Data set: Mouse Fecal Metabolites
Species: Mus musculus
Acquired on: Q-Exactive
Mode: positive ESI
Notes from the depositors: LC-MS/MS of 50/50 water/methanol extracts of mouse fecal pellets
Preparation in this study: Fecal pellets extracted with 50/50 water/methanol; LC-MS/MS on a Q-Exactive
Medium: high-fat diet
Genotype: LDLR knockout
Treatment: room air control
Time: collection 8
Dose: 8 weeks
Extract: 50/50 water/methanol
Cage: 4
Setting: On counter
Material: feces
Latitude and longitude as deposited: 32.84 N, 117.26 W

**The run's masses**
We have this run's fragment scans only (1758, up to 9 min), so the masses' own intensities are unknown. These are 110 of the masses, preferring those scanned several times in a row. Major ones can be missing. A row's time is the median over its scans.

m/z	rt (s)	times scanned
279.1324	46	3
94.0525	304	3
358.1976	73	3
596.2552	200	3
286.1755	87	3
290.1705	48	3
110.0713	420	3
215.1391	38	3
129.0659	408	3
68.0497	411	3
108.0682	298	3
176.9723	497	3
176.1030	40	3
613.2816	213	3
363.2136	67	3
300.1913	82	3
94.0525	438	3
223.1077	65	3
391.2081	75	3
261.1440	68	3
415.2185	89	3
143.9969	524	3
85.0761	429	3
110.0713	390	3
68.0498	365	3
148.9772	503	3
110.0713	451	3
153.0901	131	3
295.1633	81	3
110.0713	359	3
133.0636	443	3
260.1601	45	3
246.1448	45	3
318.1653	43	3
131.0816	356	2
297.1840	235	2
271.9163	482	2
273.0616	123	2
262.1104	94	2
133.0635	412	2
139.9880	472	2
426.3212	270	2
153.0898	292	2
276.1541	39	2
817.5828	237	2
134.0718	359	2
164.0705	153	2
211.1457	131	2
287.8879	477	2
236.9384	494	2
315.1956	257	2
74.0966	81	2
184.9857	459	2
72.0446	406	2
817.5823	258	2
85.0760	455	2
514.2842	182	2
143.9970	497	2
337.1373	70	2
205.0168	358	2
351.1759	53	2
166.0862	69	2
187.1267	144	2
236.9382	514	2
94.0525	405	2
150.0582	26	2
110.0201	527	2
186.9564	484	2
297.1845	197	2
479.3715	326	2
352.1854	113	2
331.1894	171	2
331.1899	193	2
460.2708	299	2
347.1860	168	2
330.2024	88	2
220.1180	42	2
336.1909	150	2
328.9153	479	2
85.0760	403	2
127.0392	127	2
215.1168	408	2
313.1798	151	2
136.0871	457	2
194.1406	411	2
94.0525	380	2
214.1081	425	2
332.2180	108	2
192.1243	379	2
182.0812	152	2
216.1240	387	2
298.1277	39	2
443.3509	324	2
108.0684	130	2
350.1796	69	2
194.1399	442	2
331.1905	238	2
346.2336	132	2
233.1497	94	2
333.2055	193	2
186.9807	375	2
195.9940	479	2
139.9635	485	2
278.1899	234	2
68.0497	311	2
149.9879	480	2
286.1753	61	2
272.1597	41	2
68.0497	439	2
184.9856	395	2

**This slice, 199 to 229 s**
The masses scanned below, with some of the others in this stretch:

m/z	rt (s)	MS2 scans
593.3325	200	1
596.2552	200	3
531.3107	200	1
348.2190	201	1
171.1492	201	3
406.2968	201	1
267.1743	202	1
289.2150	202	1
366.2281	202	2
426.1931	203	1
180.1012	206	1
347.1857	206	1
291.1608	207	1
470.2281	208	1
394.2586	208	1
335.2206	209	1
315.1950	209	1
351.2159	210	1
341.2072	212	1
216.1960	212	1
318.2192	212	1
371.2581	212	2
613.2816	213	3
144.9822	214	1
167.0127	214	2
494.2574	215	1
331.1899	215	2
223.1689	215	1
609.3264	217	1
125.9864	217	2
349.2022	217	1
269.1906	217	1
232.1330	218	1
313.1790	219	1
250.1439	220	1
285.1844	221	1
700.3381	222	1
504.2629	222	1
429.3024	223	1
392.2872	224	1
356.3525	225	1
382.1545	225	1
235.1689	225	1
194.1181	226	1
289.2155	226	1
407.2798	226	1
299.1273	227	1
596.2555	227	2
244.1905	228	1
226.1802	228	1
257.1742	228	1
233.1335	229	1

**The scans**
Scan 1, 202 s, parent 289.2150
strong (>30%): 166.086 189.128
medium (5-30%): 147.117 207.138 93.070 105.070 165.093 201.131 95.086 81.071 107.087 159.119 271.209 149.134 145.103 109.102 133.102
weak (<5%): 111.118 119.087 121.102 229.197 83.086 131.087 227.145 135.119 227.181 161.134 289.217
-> The ion is C19H29O2+. This scan alone may not settle the call. Some main peaks are unassigned, so the spectrum may be mixed.

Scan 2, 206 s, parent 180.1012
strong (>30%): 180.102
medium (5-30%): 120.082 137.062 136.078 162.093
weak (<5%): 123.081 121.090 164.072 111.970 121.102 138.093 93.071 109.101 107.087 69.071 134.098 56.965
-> The ion is C10H14NO2+. This scan alone may not settle the call.

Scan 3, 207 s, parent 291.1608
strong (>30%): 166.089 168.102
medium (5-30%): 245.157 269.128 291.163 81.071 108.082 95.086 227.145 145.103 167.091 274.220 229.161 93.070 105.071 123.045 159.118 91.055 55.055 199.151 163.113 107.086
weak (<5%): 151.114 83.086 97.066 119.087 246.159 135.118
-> The ion is C17H23O4+. This scan alone may not settle the call. Some main peaks are unassigned, so the spectrum may be mixed.

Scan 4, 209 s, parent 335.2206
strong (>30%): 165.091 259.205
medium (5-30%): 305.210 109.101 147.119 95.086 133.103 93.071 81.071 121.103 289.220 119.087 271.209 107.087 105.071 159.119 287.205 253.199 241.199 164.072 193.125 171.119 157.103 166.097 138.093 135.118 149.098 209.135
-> Likely formula C20H30O4 ([M+H]+, ion C20H31O4+). This scan alone may not settle the call. (p = 0.76).
Chance of each structure for C20H30O4 [M+H]+: CC1(C(=O)O)CCCC2(C)C3CCC4CC3(CCC12)CC4C(=O)O 0.07; CC(C)C1=CC23CCC4C(C)(C(=O)O)CCCC4(C)C2CC1OO3 0.03; something else 0.90
Peaks: 81.071: C6H9+; 93.071: C7H9+; 95.086: C7H11+; 109.101: C8H13+; 165.091: C10H13O2+; 259.205: C18H27O+ (loss of C2H4O3); 305.210: C19H29O3+ (loss of CH2O)

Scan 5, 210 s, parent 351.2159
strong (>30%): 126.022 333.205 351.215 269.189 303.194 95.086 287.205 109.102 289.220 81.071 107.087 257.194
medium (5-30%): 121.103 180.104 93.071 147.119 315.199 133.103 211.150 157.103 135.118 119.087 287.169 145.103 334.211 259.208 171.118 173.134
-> The ion is C20H31O5+. This scan alone may not settle the call.

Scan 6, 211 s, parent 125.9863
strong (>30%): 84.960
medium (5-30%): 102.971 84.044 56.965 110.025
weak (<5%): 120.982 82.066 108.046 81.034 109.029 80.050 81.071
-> Probably not a sample metabolite as such: calcium adduct ion, CaC3H4NO2+. (p = 0.65)

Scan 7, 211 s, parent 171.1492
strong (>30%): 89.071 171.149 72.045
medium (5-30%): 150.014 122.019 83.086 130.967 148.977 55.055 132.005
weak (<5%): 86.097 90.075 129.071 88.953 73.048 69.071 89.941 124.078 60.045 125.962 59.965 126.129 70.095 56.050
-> Tentatively 3-Cyclohexyl-1,1-dimethylurea, CN(C)C(=O)NC1CCCCC1 (C9H18N2O, [M+H]+). (p = 0.63).
Chance of each structure for C9H18N2O [M+H]+: 3-Cyclohexyl-1,1-dimethylurea, CN(C)C(=O)NC1CCCCC1 0.63; something else 0.37
Peaks: 55.055: C4H7+; 72.045: C3H6NO+ (loss of C6H13N); 83.086: C6H11+ (loss of C3H8N2O); 89.071: C3H9N2O+ (loss of C6H10); 171.149: C9H19N2O+ precursor

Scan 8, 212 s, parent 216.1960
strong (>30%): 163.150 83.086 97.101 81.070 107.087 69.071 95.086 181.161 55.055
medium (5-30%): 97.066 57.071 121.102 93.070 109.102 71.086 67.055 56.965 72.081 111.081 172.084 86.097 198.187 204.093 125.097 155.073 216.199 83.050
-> The ion is C12H26NO2+. (p = 1.00).
Chance of each structure for C12H25NO2 [M+H]+: 12-hydroxydodecanamide, NC(=O)CCCCCCCCCCCO 0.15; 3-hydroxydodecanamide, CCCCCCCCCC(O)CC(N)=O 0.07; something else 0.78
Peaks: 55.055: C4H7+; 57.071: C4H9+; 67.055: C5H7+; 69.071: C5H9+; 71.086: C5H11+; 72.081: C4H10N+; 81.070: C6H9+; 83.050: C5H7O+; 83.086: C6H11+; 86.097: C5H12N+; 93.070: C7H9+; 95.086: C7H11+; 97.066: C6H9O+; 97.101: C7H13+; 109.102: C8H13+; 111.081: C7H11O+; 121.102: C9H13+

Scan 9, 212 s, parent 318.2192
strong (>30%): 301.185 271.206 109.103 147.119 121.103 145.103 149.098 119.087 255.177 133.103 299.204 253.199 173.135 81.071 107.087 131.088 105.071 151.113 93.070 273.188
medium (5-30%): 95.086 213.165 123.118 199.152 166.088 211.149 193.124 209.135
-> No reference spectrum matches. Formula: undetermined. Fragments with one fitting formula: 151.113 C10H15O+, 105.071 C8H9+, 95.086 C7H11+, 93.070 C7H9+, 81.071 C6H9+.

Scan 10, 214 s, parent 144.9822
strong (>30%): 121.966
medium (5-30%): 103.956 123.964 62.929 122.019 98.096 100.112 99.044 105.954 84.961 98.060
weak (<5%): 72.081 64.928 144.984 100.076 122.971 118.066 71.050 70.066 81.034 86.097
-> Reads as inorganic or metal-containing ion. (p = 0.80)

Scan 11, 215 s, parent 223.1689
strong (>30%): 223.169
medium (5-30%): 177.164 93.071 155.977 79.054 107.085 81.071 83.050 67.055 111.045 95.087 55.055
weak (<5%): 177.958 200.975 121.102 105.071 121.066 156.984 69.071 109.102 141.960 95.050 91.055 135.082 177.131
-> Likely formula C14H22O2 ([M+H]+, ion C14H23O2+). (p = 0.72).
Peaks: 55.055: C4H7+; 67.055: C5H7+; 69.071: C5H9+; 79.054: C6H7+; 81.071: C6H9+; 83.050: C5H7O+; 91.055: C7H7+; 93.071: C7H9+; 95.087: C7H11+; 105.071: C8H9+; 107.085: C8H11+; 109.102: C8H13+; 121.066: C8H9O+; 121.102: C9H13+; 177.164: C13H21+ (loss of CH2O2); 223.169: C14H23O2+ precursor

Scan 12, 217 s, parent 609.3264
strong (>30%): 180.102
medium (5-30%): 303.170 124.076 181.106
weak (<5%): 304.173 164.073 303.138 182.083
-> Ion formula probably C33H45N4O7+. (p = 0.87).
Peaks: 124.076: C7H10NO+; 180.102: C10H14NO2+; 303.170: C17H23N2O3+

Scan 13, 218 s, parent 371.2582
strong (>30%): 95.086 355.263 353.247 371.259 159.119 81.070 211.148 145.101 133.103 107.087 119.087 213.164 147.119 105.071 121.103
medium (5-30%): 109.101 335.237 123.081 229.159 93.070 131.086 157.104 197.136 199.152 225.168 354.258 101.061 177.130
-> The ion is C24H35O3+.

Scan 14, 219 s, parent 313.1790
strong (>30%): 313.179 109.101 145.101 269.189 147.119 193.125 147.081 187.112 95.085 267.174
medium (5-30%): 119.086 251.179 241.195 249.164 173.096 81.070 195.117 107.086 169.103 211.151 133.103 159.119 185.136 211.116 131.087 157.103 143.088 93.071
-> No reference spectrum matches. Formula: undetermined. Losses from the precursor: CO2 to 269.189, CH2O2 to 267.174, CH2O2 + H2O to 249.164. Fragments with one fitting formula: 145.101 C11H13+, 119.086 C9H11+, 109.101 C8H13+, 107.086 C8H11+, 95.085 C7H11+, 93.071 C7H9+, 81.070 C6H9+.

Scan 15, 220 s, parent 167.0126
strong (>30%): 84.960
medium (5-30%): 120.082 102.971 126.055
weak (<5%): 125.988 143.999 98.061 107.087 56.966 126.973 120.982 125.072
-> Probably not a sample metabolite as such: calcium adduct ion, CaC5H7N2O2+. (p = 0.89)

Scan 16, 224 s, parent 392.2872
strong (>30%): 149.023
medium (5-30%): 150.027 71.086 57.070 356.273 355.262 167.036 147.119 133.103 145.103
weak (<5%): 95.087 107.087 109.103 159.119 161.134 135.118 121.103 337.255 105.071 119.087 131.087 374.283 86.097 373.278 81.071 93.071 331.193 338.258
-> The ion is C24H39O4+. (p = 0.97) Class: Steroids and steroid derivatives. The selected precursor is its M+1 isotope peak.

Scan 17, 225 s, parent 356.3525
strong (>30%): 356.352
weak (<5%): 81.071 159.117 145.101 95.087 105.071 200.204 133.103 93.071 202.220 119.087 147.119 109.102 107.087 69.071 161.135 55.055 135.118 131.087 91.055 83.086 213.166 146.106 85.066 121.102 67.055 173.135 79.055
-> Ion formula probably C22H46NO2+. This scan alone may not settle the call.

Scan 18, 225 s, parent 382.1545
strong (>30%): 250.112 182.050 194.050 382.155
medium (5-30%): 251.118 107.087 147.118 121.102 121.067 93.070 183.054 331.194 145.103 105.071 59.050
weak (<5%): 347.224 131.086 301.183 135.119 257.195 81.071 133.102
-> [M+H]+ of C16H23N5O4S, probably CSc1nc(NCC=C(C)C)c2ncn(C3OC(CO)C(O)C3O)c2n1. (p = 0.73). Class: Purine nucleosides.
Chance of each structure for C16H23N5O4S [M+H]+: CSc1nc(NCC=C(C)C)c2ncn(C3OC(CO)C(O)C3O)c2n1 0.73; something else 0.27
Peaks: 59.050: C3H7O+; 81.071: C6H9+; 93.070: C7H9+; 105.071: C8H9+; 107.087: C8H11+; 131.086: C10H11+; 182.050: C6H8N5S+; 194.050: C7H8N5S+; 250.112: C11H16N5S+ (*n1cnc2c(NCC=C(C)C)nc(SC)nc21); 382.155: C16H24N5O4S+ precursor

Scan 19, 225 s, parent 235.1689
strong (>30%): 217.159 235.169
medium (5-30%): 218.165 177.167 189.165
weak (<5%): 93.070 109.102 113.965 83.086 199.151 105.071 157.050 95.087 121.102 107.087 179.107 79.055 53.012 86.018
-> Likely formula C15H22O2 ([M+H]+, ion C15H23O2+). This scan alone may not settle the call. (p = 0.93).
Chance of each structure for C15H22O2 [M+H]+: 3,5-Di-tert-butylbenzoic acid, CC(C)(C)c1cc(C(=O)O)cc(C(C)(C)C)c1 0.07; 3,5-Di-tert-butylsalicylaldehyde, CC(C)(C)c1cc(C=O)c(O)c(C(C)(C)C)c1 0.03; something else 0.90
Peaks: 93.070: C7H9+; 217.159: C15H21O+ (loss of H2O); 235.169: C15H23O2+ precursor

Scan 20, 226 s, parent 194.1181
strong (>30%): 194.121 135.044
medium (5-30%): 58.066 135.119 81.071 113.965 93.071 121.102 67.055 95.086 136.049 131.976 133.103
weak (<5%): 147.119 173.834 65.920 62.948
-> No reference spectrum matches. Candidate ion formulas, none certain: C11H16NO2+ 0.58. If right, neutral C11H15NO2, [M+H]+. Under C11H16NO2+: assigned product ions: 135.044 C8H7O2+, 121.102 C9H13+, 95.086 C7H11+, 93.071 C7H9+, 81.071 C6H9+, 67.055 C5H7+, 58.066 C3H8N+. Losses from the precursor: C3H9N to 135.044.

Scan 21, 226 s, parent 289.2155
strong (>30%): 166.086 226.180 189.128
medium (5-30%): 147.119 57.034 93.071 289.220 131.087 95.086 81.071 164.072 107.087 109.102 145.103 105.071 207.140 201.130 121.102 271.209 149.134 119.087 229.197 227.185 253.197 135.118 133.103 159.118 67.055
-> Ion formula probably C19H29O2+. May be an in-source fragment. Some main peaks are unassigned, so the spectrum may be mixed.

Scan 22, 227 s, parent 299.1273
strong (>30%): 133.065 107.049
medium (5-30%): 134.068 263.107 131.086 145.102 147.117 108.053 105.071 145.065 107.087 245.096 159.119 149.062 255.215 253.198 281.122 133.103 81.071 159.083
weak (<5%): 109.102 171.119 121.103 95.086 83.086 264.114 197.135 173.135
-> [M+H]+ of C18H18O4, probably Enterolactone, O=C1OCC(Cc2cccc(O)c2)C1Cc1cccc(O)c1. (p = 0.76).
Chance of each structure for C18H18O4 [M+H]+: Enterolactone, O=C1OCC(Cc2cccc(O)c2)C1Cc1cccc(O)c1 0.76; 4,5-bis[(3-hydroxyphenyl)methyl]oxolan-3-one, O=C1COC(Cc2cccc(O)c2)C1Cc1cccc(O)c1 0.04; something else 0.20
Peaks: 81.071: C6H9+; 83.086: C6H11+; 95.086: C7H11+; 107.049: C7H7O+ (*Cc1cccc(O)c1); 131.086: C10H11+; 133.065: C9H9O+; 145.065: C10H9O+; 145.102: C11H13+; 147.117: C11H15+; 245.096: C18H13O+ (loss of 3 H2O); 263.107: C18H15O2+ (loss of 2 H2O)

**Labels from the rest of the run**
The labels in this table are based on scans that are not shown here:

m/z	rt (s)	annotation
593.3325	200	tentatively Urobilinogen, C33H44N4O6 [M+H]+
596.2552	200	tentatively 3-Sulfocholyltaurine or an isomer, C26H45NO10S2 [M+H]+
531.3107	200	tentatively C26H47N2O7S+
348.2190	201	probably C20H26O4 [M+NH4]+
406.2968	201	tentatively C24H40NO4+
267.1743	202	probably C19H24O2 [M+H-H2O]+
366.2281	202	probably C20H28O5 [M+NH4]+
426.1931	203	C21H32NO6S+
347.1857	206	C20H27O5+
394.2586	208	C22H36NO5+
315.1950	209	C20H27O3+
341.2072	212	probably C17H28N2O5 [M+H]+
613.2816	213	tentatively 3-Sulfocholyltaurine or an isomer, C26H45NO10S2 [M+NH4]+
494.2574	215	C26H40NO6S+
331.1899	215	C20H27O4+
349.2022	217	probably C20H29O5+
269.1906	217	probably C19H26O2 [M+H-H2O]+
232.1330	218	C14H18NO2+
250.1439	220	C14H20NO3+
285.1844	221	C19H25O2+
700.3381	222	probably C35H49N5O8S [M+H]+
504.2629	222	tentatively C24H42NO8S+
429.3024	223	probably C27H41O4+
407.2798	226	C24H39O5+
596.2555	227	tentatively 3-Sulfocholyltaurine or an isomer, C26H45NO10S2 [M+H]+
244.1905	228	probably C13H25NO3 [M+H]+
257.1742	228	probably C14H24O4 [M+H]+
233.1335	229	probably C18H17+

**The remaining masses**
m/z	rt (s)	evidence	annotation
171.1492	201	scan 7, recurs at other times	tentatively 3-Cyclohexyl-1,1-dimethylurea, C9H18N2O [M+H]+ (perhaps background, or a peak's tail)
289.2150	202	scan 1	probably C19H29O2+ (the spectrum may be mixed)
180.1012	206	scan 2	probably C10H14NO2+
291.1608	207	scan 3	probably C17H23O4+ (the spectrum may be mixed)
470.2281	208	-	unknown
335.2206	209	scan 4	probably C20H30O4 [M+H]+
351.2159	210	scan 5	probably C20H31O5+
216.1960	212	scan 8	C12H26NO2+
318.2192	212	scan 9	unknown
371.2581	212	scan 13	probably C24H35O3+
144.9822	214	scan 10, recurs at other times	probably an inorganic or metal-containing ion (perhaps background, or a peak's tail)
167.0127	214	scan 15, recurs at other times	probably a calcium adduct ion (perhaps background, or a peak's tail)
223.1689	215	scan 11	probably C14H22O2 [M+H]+
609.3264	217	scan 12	tentatively C33H45N4O7+
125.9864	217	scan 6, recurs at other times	probably a calcium adduct ion (perhaps background, or a peak's tail)
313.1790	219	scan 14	unknown
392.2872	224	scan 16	perhaps an isotope peak of C24H39O4+
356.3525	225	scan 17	tentatively C22H46NO2+
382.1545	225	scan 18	likely CSc1nc(NCC=C(C)C)c2ncn(C3OC(CO)C(O)C3O)c2n1, C16H23N5O4S [M+H]+
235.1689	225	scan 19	probably C15H22O2 [M+H]+
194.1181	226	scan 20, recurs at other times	unknown (perhaps background, or a peak's tail)
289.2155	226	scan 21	tentatively C19H29O2+ (the spectrum may be mixed)
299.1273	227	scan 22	likely Enterolactone, C18H18O4 [M+H]+
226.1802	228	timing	probably [M+H-H2O]+ of the molecule that gives 244.1905 (C13H25NO3)

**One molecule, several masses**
- At 228 s, 2 masses probably come from one molecule, C13H25NO3: 244.1905 [M+H]+ and 226.1802 [M+H-H2O]+.